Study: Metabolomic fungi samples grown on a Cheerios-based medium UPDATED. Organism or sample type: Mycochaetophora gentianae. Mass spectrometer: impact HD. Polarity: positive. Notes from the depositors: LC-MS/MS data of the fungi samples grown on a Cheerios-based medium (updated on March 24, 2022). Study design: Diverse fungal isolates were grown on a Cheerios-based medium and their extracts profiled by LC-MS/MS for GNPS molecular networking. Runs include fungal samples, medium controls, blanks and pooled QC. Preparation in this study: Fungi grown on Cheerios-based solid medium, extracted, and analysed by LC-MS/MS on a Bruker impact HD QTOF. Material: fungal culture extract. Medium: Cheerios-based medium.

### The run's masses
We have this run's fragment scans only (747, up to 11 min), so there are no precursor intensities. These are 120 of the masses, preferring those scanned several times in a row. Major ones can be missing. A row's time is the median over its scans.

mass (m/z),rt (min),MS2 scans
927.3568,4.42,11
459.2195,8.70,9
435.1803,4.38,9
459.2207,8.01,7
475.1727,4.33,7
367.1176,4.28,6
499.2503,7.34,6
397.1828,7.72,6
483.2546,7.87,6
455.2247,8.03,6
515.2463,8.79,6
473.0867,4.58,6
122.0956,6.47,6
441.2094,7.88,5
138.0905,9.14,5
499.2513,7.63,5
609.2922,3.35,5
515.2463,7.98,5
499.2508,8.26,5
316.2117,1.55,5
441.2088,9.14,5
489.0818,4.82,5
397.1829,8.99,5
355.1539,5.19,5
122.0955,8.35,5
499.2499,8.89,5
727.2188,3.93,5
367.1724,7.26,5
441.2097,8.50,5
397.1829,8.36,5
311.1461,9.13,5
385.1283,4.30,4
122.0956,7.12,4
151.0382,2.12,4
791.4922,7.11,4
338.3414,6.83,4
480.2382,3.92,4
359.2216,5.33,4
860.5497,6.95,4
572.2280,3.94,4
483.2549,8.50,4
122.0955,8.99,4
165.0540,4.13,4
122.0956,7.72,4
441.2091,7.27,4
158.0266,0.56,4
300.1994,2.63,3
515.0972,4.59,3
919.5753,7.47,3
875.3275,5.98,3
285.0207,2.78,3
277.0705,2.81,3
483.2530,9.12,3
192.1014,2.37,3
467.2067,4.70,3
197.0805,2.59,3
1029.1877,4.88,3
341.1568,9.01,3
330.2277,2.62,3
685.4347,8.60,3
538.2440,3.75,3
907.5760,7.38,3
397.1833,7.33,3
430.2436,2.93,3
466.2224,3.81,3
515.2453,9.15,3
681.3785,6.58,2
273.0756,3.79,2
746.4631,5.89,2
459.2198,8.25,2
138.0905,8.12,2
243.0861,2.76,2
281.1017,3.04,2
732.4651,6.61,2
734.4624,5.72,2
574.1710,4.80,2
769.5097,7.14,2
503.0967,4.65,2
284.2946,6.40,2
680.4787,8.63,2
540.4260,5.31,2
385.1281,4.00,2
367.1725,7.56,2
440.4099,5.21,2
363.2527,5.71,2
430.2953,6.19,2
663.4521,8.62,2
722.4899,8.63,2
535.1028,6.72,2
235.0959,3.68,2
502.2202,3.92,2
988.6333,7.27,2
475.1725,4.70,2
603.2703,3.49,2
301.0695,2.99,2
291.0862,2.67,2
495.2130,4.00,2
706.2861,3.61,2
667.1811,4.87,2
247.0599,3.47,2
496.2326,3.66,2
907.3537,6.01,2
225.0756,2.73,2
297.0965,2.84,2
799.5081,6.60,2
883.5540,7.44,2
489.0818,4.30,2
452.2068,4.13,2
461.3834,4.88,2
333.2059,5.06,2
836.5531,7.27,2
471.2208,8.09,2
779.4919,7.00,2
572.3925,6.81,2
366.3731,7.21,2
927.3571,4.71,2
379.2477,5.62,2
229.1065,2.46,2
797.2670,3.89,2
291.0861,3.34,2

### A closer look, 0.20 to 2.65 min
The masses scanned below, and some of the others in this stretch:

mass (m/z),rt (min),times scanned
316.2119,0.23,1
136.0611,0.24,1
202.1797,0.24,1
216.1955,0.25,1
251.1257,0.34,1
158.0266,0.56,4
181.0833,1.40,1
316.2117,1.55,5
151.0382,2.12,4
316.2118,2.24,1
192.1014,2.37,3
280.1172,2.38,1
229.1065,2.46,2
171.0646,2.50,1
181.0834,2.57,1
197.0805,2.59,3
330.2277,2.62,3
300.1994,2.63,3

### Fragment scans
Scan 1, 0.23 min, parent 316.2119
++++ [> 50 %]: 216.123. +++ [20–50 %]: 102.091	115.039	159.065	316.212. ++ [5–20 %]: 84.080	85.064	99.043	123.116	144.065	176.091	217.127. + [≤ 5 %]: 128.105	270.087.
[M+H]+ of C16H29NO5; a weak lead is COC(=O)CCC(=O)OCCN1C(C)(C)CC(O)CC1(C)C or something close to it. Confidence 0.52.
Peaks:
  316.212 C16H30NO5+ (precursor)
  216.123 C10H18NO4+ (C6H12O lost)
  176.091 C7H14NO4+ (C9H16O lost)
  159.065 C7H11O4+ (C9H19NO lost)
  144.065 C6H10NO3+ (C10H20O2 lost)
  123.116 C9H15+ (C7H15NO5 lost)
  115.039 C5H7O3+
  102.091 C5H12NO+
  99.043 C5H7O2+
  85.064 C5H9O+
  84.080 C5H10N+
Candidates for C16H29NO5 [M+H]+, with the chance of each:
  COC(=O)CCC(=O)OCCN1C(C)(C)CC(O)CC1(C)C, p=38%
  C=C(CC(=O)OC)OOCCN1C(C)(C)CC(O)CC1(C)C, p=6%
  COC(=O)CCC(=O)OCCN1C(C)(C)CCC(O)C1(C)C, p=3%
  none of these, p=53%

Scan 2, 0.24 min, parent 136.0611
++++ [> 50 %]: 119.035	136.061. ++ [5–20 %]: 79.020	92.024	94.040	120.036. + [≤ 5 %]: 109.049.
Composition C5H6N5+; not identified further. Confidence 1.00.
Peaks:
  136.061 C5H6N5+ (precursor)
  119.035 C5H3N4+ (NH3 lost)
  94.040 C4H4N3+ (CH2N2 lost)
  92.024 C4H2N3+ (CH4N2 lost)

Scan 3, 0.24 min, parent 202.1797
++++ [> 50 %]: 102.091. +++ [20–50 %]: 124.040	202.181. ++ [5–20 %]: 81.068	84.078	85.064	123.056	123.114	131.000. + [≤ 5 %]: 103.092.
C11H24NO2+; most likely C11H23NO2 as [M+H]+. No structure assigned. A better scan would help confirm this. Confidence 0.86.
Peaks:
  202.181 C11H24NO2+ (precursor)
  102.091 C5H12NO+ (C6H12O lost)
  85.064 C5H9O+ (C6H15NO lost)
Candidates for C11H23NO2 [M+H]+, with the chance of each:
  4-Hydroxy-1-(2-hydroxyethyl)-2,2,6,6-tetramethylpiperidine, CC1(C)CC(O)CC(C)(C)N1CCO, p=39%
  none of these, p=61%

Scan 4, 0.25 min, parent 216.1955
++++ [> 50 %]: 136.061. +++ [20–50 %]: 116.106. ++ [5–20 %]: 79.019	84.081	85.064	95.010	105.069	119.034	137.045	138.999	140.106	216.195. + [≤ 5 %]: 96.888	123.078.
Best ion formula, uncertain: C12H26NO2+. Much of the strong signal is not assigned to this ion.

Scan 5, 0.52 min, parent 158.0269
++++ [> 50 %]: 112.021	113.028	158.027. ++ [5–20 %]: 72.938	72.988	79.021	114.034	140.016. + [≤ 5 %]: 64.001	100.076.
C6H8NO2S+; most likely C6H7NO2S as [M+H]+. No structure assigned. Confidence 0.88. Likely class: Azoles.
Peaks:
  158.027 C6H8NO2S+ (precursor)
  140.016 C6H6NOS+ (H2O lost)
  112.021 C5H6NS+ (CH2O2 lost)

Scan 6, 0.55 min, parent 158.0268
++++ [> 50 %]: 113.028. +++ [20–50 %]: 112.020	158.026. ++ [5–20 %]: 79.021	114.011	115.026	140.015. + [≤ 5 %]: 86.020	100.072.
Likely Cc1ncsc1CC(=O)O (C6H7NO2S, [M+H]+). Confidence 0.73.
Peaks:
  158.026 C6H8NO2S+ (precursor)
  112.020 C5H6NS+ (CH2O2 lost)
Candidates for C6H7NO2S [M+H]+, with the chance of each:
  Cc1ncsc1CC(=O)O, p=73%
  none of these, p=27%

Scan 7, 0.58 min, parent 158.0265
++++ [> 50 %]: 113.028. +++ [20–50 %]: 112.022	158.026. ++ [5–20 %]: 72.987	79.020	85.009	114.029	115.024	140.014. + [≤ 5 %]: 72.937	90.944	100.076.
C6H8NO2S+; most likely C6H7NO2S as [M+H]+. No structure assigned. A better scan would help confirm this. Confidence 0.85.
Peaks:
  158.026 C6H8NO2S+ (precursor)
  112.022 C5H6NS+ (CH2O2 lost)

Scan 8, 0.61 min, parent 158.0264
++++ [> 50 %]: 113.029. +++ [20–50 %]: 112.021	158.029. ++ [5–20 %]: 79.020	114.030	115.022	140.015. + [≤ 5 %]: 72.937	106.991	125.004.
Likely Cc1ncsc1CC(=O)O (C6H7NO2S, [M+H]+). Confidence 0.74.
Peaks:
  140.015 C6H6NOS+ (H2O lost)
  115.022 C5H7OS+ (HNCO lost)
  112.021 C5H6NS+ (CH2O2 lost)
Candidates for C6H7NO2S [M+H]+, with the chance of each:
  Cc1ncsc1CC(=O)O, p=74%
  none of these, p=26%

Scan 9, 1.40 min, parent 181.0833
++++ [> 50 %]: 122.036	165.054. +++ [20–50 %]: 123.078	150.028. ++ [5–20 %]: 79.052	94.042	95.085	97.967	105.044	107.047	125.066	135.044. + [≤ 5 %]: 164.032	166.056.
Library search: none. No formula scored well. Low-mass fragments fit 105.044 C6H5N2+, 95.085 C7H11+.

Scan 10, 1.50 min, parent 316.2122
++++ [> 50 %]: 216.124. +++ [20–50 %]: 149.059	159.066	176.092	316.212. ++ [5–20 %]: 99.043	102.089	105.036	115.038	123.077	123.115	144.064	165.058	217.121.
Composition C16H30NO5+; not identified further. A better scan would help confirm this.

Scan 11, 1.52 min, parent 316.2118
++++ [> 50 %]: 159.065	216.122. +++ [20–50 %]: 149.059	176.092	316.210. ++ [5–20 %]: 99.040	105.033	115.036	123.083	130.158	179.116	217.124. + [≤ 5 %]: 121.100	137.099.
[M+H]+ of C16H29NO5; a weak lead is COC(=O)CCC(=O)OCCN1C(C)(C)CC(O)CC1(C)C or something close to it. Confidence 0.52.
Peaks:
  316.210 C16H30NO5+ (precursor)
  216.122 C10H18NO4+ (C6H12O lost)
  176.092 C7H14NO4+ (C9H16O lost)
  159.065 C7H11O4+ (C9H19NO lost)
  149.059 C9H9O2+
  130.158 C8H20N+ (C8H10O5 lost)
  121.100 C9H13+ (C7H17NO5 lost)
  105.033 C7H5O+
Candidates for C16H29NO5 [M+H]+, with the chance of each:
  COC(=O)CCC(=O)OCCN1C(C)(C)CC(O)CC1(C)C, p=41%
  C=C(CC(=O)OC)OOCCN1C(C)(C)CC(O)CC1(C)C, p=7%
  COC(=O)CCC(=O)OCCN1C(C)(C)CCC(O)C1(C)C, p=5%
  none of these, p=47%

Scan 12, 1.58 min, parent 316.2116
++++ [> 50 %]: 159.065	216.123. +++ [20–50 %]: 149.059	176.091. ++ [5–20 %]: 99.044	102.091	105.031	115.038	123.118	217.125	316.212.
C16H30NO5+; most likely C16H29NO5 as [M+H]+. No structure assigned. Confidence 0.96.
Peaks:
  316.212 C16H30NO5+ (precursor)
  216.123 C10H18NO4+ (C6H12O lost)
  176.091 C7H14NO4+ (C9H16O lost)
  159.065 C7H11O4+ (C9H19NO lost)
  149.059 C9H9O2+
  102.091 C5H12NO+
  99.044 C5H7O2+
Candidates for C16H29NO5 [M+H]+, with the chance of each:
  COC(=O)CCC(=O)OCCN1C(C)(C)CC(O)CC1(C)C, p=62%
  C=C(CC(=O)OC)OOCCN1C(C)(C)CC(O)CC1(C)C, p=6%
  COC(=O)CCC(=O)OCCN1C(C)(C)CCC(O)C1(C)C, p=3%
  none of these, p=29%

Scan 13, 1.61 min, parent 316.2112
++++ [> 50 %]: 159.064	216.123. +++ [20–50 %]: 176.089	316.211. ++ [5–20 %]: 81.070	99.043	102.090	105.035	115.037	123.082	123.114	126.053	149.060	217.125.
Tentatively COC(=O)CCC(=O)OCCN1C(C)(C)CC(O)CC1(C)C (C16H29NO5, [M+H]+). Confidence 0.67. Likely class: Fatty Acyls. A better scan would help confirm this.
Peaks:
  316.211 C16H30NO5+ (precursor)
  216.123 C10H18NO4+ (C6H12O lost)
  159.064 C7H11O4+ (C9H19NO lost)
  149.060 C9H9O2+
  102.090 C5H12NO+
  99.043 C5H7O2+
  81.070 C6H9+
Candidates for C16H29NO5 [M+H]+, with the chance of each:
  COC(=O)CCC(=O)OCCN1C(C)(C)CC(O)CC1(C)C, p=67%
  C=C(CC(=O)OC)OOCCN1C(C)(C)CC(O)CC1(C)C, p=3%
  none of these, p=30%

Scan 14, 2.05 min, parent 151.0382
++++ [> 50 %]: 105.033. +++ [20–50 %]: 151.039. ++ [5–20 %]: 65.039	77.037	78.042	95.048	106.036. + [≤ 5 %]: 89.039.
C8H7O3+; most likely C8H6O3 as [M+H]+. No structure assigned. Confidence 0.83.
Peaks:
  151.039 C8H7O3+ (precursor)
  105.033 C7H5O+ (CH2O2 lost)
  95.048 C6H7O+ (C2O2 lost)
  89.039 C7H5+ (CH2O3 lost)
  77.037 C6H5+ (C2H2O3 lost)
  65.039 C5H5+ (C3H2O3 lost)
Candidates for C8H6O3 [M+H]+, with the chance of each:
  Benzoylformic acid, O=C(O)C(=O)c1ccccc1, p=14%
  3,10-dioxatricyclo[5.2.1.01,5]deca-5,8-dien-4-one, O=C1OCC23C=CC(C=C12)O3, p=11%
  2-carboxybenzaldehyde, O=Cc1ccccc1C(=O)O, p=5%
  3a,4-dihydro-2-benzofuran-1,3-dione, O=C1OC(=O)C2CC=CC=C12, p=4%
  none of these, p=66%

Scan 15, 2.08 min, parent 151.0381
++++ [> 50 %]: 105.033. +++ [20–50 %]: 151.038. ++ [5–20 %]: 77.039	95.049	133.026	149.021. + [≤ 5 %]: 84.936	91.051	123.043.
C8H7O3+; most likely C8H6O3 as [M+H]+. No structure assigned. Confidence 0.85.
Peaks:
  151.038 C8H7O3+ (precursor)
  105.033 C7H5O+ (CH2O2 lost)
  95.049 C6H7O+ (C2O2 lost)
  77.039 C6H5+ (C2H2O3 lost)
Candidates for C8H6O3 [M+H]+, with the chance of each:
  Benzoylformic acid, O=C(O)C(=O)c1ccccc1, p=14%
  3,10-dioxatricyclo[5.2.1.01,5]deca-5,8-dien-4-one, O=C1OCC23C=CC(C=C12)O3, p=11%
  2-carboxybenzaldehyde, O=Cc1ccccc1C(=O)O, p=5%
  3a,4-dihydro-2-benzofuran-1,3-dione, O=C1OC(=O)C2CC=CC=C12, p=4%
  none of these, p=66%

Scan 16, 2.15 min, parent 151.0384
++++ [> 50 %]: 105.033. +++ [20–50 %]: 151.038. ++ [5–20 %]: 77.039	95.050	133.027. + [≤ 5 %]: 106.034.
C8H7O3+; most likely C8H6O3 as [M+H]+. No structure assigned. Confidence 0.86.
Peaks:
  151.038 C8H7O3+ (precursor)
  105.033 C7H5O+ (CH2O2 lost)
  77.039 C6H5+ (C2H2O3 lost)
Candidates for C8H6O3 [M+H]+, with the chance of each:
  Benzoylformic acid, O=C(O)C(=O)c1ccccc1, p=14%
  3,10-dioxatricyclo[5.2.1.01,5]deca-5,8-dien-4-one, O=C1OCC23C=CC(C=C12)O3, p=11%
  2-carboxybenzaldehyde, O=Cc1ccccc1C(=O)O, p=5%
  3a,4-dihydro-2-benzofuran-1,3-dione, O=C1OC(=O)C2CC=CC=C12, p=4%
  none of these, p=66%

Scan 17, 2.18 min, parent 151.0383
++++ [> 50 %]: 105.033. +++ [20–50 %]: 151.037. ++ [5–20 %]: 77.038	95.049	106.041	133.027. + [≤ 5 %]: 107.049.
Composition C8H7O3+; not identified further. Confidence 0.92.
Peaks:
  151.037 C8H7O3+ (precursor)
  107.049 C7H7O+ (CO2 lost)
  105.033 C7H5O+ (CH2O2 lost)
  95.049 C6H7O+ (C2O2 lost)
  77.038 C6H5+ (C2H2O3 lost)

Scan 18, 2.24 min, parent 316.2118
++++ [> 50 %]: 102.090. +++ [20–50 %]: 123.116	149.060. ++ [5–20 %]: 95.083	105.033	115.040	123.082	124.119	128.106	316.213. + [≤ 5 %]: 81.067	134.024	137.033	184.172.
Composition C16H30NO5+; not identified further. A better scan would help confirm this.

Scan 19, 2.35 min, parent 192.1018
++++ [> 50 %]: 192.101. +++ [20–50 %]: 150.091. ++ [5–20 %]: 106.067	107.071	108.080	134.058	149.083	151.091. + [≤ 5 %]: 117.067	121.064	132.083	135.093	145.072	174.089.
Composition C11H14NO2+; not identified further. A better scan would help confirm this. Confidence 0.90.
Peaks:
  192.101 C11H14NO2+ (precursor)
  150.091 C9H12NO+ (C2H2O lost)
  149.083 C9H11NO+•
  121.064 C8H9O+ (C3H5NO lost)
  108.080 C7H10N+ (C4H4O2 lost)

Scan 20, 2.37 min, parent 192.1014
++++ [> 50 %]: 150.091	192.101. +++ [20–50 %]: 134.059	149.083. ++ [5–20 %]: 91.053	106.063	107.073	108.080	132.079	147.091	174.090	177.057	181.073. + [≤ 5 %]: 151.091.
Composition C11H14NO2+; not identified further. Confidence 1.00.
Peaks:
  192.101 C11H14NO2+ (precursor)
  174.090 C11H12NO+ (H2O lost)
  150.091 C9H12NO+ (C2H2O lost)
  149.083 C9H11NO+•
  134.059 C8H8NO+ (C3H6O lost)
  132.079 C9H10N+ (C2H4O2 lost)
  108.080 C7H10N+ (C4H4O2 lost)
  107.073 C7H9N+•

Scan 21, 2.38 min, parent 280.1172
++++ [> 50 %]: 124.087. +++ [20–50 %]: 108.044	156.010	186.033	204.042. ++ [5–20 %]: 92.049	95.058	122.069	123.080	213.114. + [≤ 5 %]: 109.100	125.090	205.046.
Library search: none. No formula scored well. Low-mass fragments fit 124.087 C6H10N3+, 92.049 C6H6N+.

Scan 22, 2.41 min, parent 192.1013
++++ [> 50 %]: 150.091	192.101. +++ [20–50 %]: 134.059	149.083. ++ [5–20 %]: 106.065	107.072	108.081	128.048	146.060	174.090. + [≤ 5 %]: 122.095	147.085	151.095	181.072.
Composition C11H14NO2+; not identified further. Confidence 1.00. Likely class: Pyridines and derivatives.
Peaks:
  192.101 C11H14NO2+ (precursor)
  174.090 C11H12NO+ (H2O lost)
  150.091 C9H12NO+ (C2H2O lost)
  149.083 C9H11NO+•
  146.060 C9H8NO+ (C2H6O lost)
  134.059 C8H8NO+ (C3H6O lost)
  108.081 C7H10N+ (C4H4O2 lost)
  107.072 C7H9N+•
  106.065 C7H8N+ (C4H6O2 lost)

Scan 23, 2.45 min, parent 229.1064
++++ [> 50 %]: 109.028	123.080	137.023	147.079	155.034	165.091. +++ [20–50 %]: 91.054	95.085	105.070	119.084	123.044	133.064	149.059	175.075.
C11H17O5+; most likely C11H16O5 as [M+H]+. No structure assigned. Confidence 0.96.
Peaks:
  175.075 C11H11O2+ (3 H2O lost)
  165.091 C10H13O2+ (CH2O2 + H2O lost)
  155.034 C7H7O4+ (C4H10O lost)
  149.059 C9H9O2+
  147.079 C10H11O+
  133.064 C9H9O+
  119.084 C9H11+ (C2H6O5 lost)
  109.028 C6H5O2+ (C5H12O3 lost)
  105.070 C8H9+ (C3H8O5 lost)
  95.085 C7H11+ (C4H6O5 lost)
  91.054 C7H7+ (C4H10O5 lost)

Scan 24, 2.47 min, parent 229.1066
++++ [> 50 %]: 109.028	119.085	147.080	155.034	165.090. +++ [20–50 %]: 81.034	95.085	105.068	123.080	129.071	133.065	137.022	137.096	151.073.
C11H17O5+; most likely C11H16O5 as [M+H]+. No structure assigned. Confidence 0.96.
Peaks:
  165.090 C10H13O2+ (CH2O2 + H2O lost)
  155.034 C7H7O4+ (C4H10O lost)
  147.080 C10H11O+
  137.096 C9H13O+ (C2H4O4 lost)
  133.065 C9H9O+
  119.085 C9H11+ (C2H6O5 lost)
  109.028 C6H5O2+ (C5H12O3 lost)
  95.085 C7H11+ (C4H6O5 lost)
  81.034 C5H5O+ (C6H12O4 lost)

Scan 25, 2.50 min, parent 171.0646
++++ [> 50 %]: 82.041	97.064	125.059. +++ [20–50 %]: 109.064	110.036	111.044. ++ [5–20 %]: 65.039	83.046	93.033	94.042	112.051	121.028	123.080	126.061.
C8H11O4+; most likely C8H10O4 as [M+H]+. No structure assigned. Confidence 0.99.
Peaks:
  125.059 C7H9O2+ (CH2O2 lost)
  121.028 C7H5O2+
  111.044 C6H7O2+ (C2H4O2 lost)
  110.036 C6H6O2+•
  109.064 C7H9O+ (CH2O3 lost)
  97.064 C6H9O+ (C2H2O3 lost)
  94.042 C6H6O+•
  93.033 C6H5O+ (C2H6O3 lost)
  65.039 C5H5+ (C3H6O4 lost)
Candidates for C8H10O4 [M+H]+, with the chance of each:
  Penicillic acid, C=C(C)C(=O)C(=CC(=O)O)OC, p=46%
  5-hydroxy-4-methoxy-5-prop-1-en-2-ylfuran-2-one, C=C(C)C1(O)OC(=O)C=C1OC, p=8%
  Aspersclerotiorone G, C=C(OC)C1(O)OC(=O)C=C1C, p=6%
  3-methoxy-6,6-dimethylpyran-2,5-dione, COC1=CC(=O)C(C)(C)OC1=O, p=5%
  none of these, p=35%

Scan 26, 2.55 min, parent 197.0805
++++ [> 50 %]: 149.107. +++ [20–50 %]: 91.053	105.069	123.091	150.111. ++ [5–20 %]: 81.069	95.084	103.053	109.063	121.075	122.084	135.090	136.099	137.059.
Best ion formula, uncertain: C10H13O4+. Much of the strong signal is not assigned to this ion.

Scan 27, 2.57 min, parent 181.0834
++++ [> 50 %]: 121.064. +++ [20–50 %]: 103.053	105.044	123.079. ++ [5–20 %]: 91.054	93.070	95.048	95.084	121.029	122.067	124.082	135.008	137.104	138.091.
Best ion formula, uncertain: C8H14NaO3+. Possibly formed in the source. Confidence 0.57.
Peaks:
  121.064 C8H9O+
  103.053 C8H7+
  95.048 C6H7O+
  93.070 C7H9+
  91.054 C7H7+

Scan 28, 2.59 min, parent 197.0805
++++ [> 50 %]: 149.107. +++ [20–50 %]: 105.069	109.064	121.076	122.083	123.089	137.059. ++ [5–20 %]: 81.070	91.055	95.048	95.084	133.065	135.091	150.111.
Best ion formula, uncertain: C10H13O4+. Much of the strong signal is not assigned to this ion.

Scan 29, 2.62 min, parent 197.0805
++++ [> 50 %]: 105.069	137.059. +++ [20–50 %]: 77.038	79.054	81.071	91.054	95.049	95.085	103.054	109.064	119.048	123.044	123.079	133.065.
C10H13O4+; most likely C10H12O4 as [M+H]+. No structure assigned. Confidence 0.96.
Peaks:
  137.059 C8H9O2+ (C2H4O2 lost)
  133.065 C9H9O+ (CH2O2 + H2O lost)
  119.048 C8H7O+ (C2H6O3 lost)
  109.064 C7H9O+ (C3H4O3 lost)
  105.069 C8H9+ (C2H4O4 lost)
  103.054 C8H7+ (C2H6O4 lost)
  95.085 C7H11+ (C3H2O4 lost)
  95.049 C6H7O+ (C4H6O3 lost)
  91.054 C7H7+ (C3H6O4 lost)
  79.054 C6H7+ (C4H6O4 lost)
  77.038 C6H5+ (C4H8O4 lost)
Candidates for C10H12O4 [M+H]+, with the chance of each:
  4-(2-methyl-6-oxopyran-3-yl)butanoic acid, Cc1oc(=O)ccc1CCCC(=O)O, p=7%
  5-methyl-5-[(E)-(2-oxooxolan-3-ylidene)methyl]oxolan-2-one, CC1(C=C2CCOC2=O)CCC(=O)O1, p=4%
  none of these, p=89%

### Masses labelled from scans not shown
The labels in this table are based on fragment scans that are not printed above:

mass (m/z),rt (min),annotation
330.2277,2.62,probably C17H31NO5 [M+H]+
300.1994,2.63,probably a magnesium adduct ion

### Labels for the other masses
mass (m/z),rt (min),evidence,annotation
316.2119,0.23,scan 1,"tentatively COC(=O)CCC(=O)OCCN1C(C)(C)CC(O)CC1(C)C or an isomer, C16H29NO5 [M+H]+, usually a lab contaminant"
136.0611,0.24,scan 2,C5H6N5+
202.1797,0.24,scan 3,probably C11H23NO2 [M+H]+
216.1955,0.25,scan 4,tentatively C12H26NO2+ (the spectrum may be mixed)
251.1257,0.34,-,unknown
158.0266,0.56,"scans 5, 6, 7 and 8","likely Cc1ncsc1CC(=O)O, C6H7NO2S [M+H]+"
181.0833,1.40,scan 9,unknown
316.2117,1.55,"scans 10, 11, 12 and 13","tentatively COC(=O)CCC(=O)OCCN1C(C)(C)CC(O)CC1(C)C or an isomer, C16H29NO5 [M+H]+, usually a lab contaminant"
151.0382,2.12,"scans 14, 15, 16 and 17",probably C8H6O3 [M+H]+
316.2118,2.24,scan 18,probably C16H30NO5+
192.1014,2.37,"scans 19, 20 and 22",probably C11H14NO2+
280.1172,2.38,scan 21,unknown
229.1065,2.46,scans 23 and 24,probably C11H16O5 [M+H]+
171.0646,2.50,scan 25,probably C8H10O4 [M+H]+
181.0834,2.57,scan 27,tentatively C8H14NaO3+
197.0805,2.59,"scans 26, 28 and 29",probably C10H12O4 [M+H]+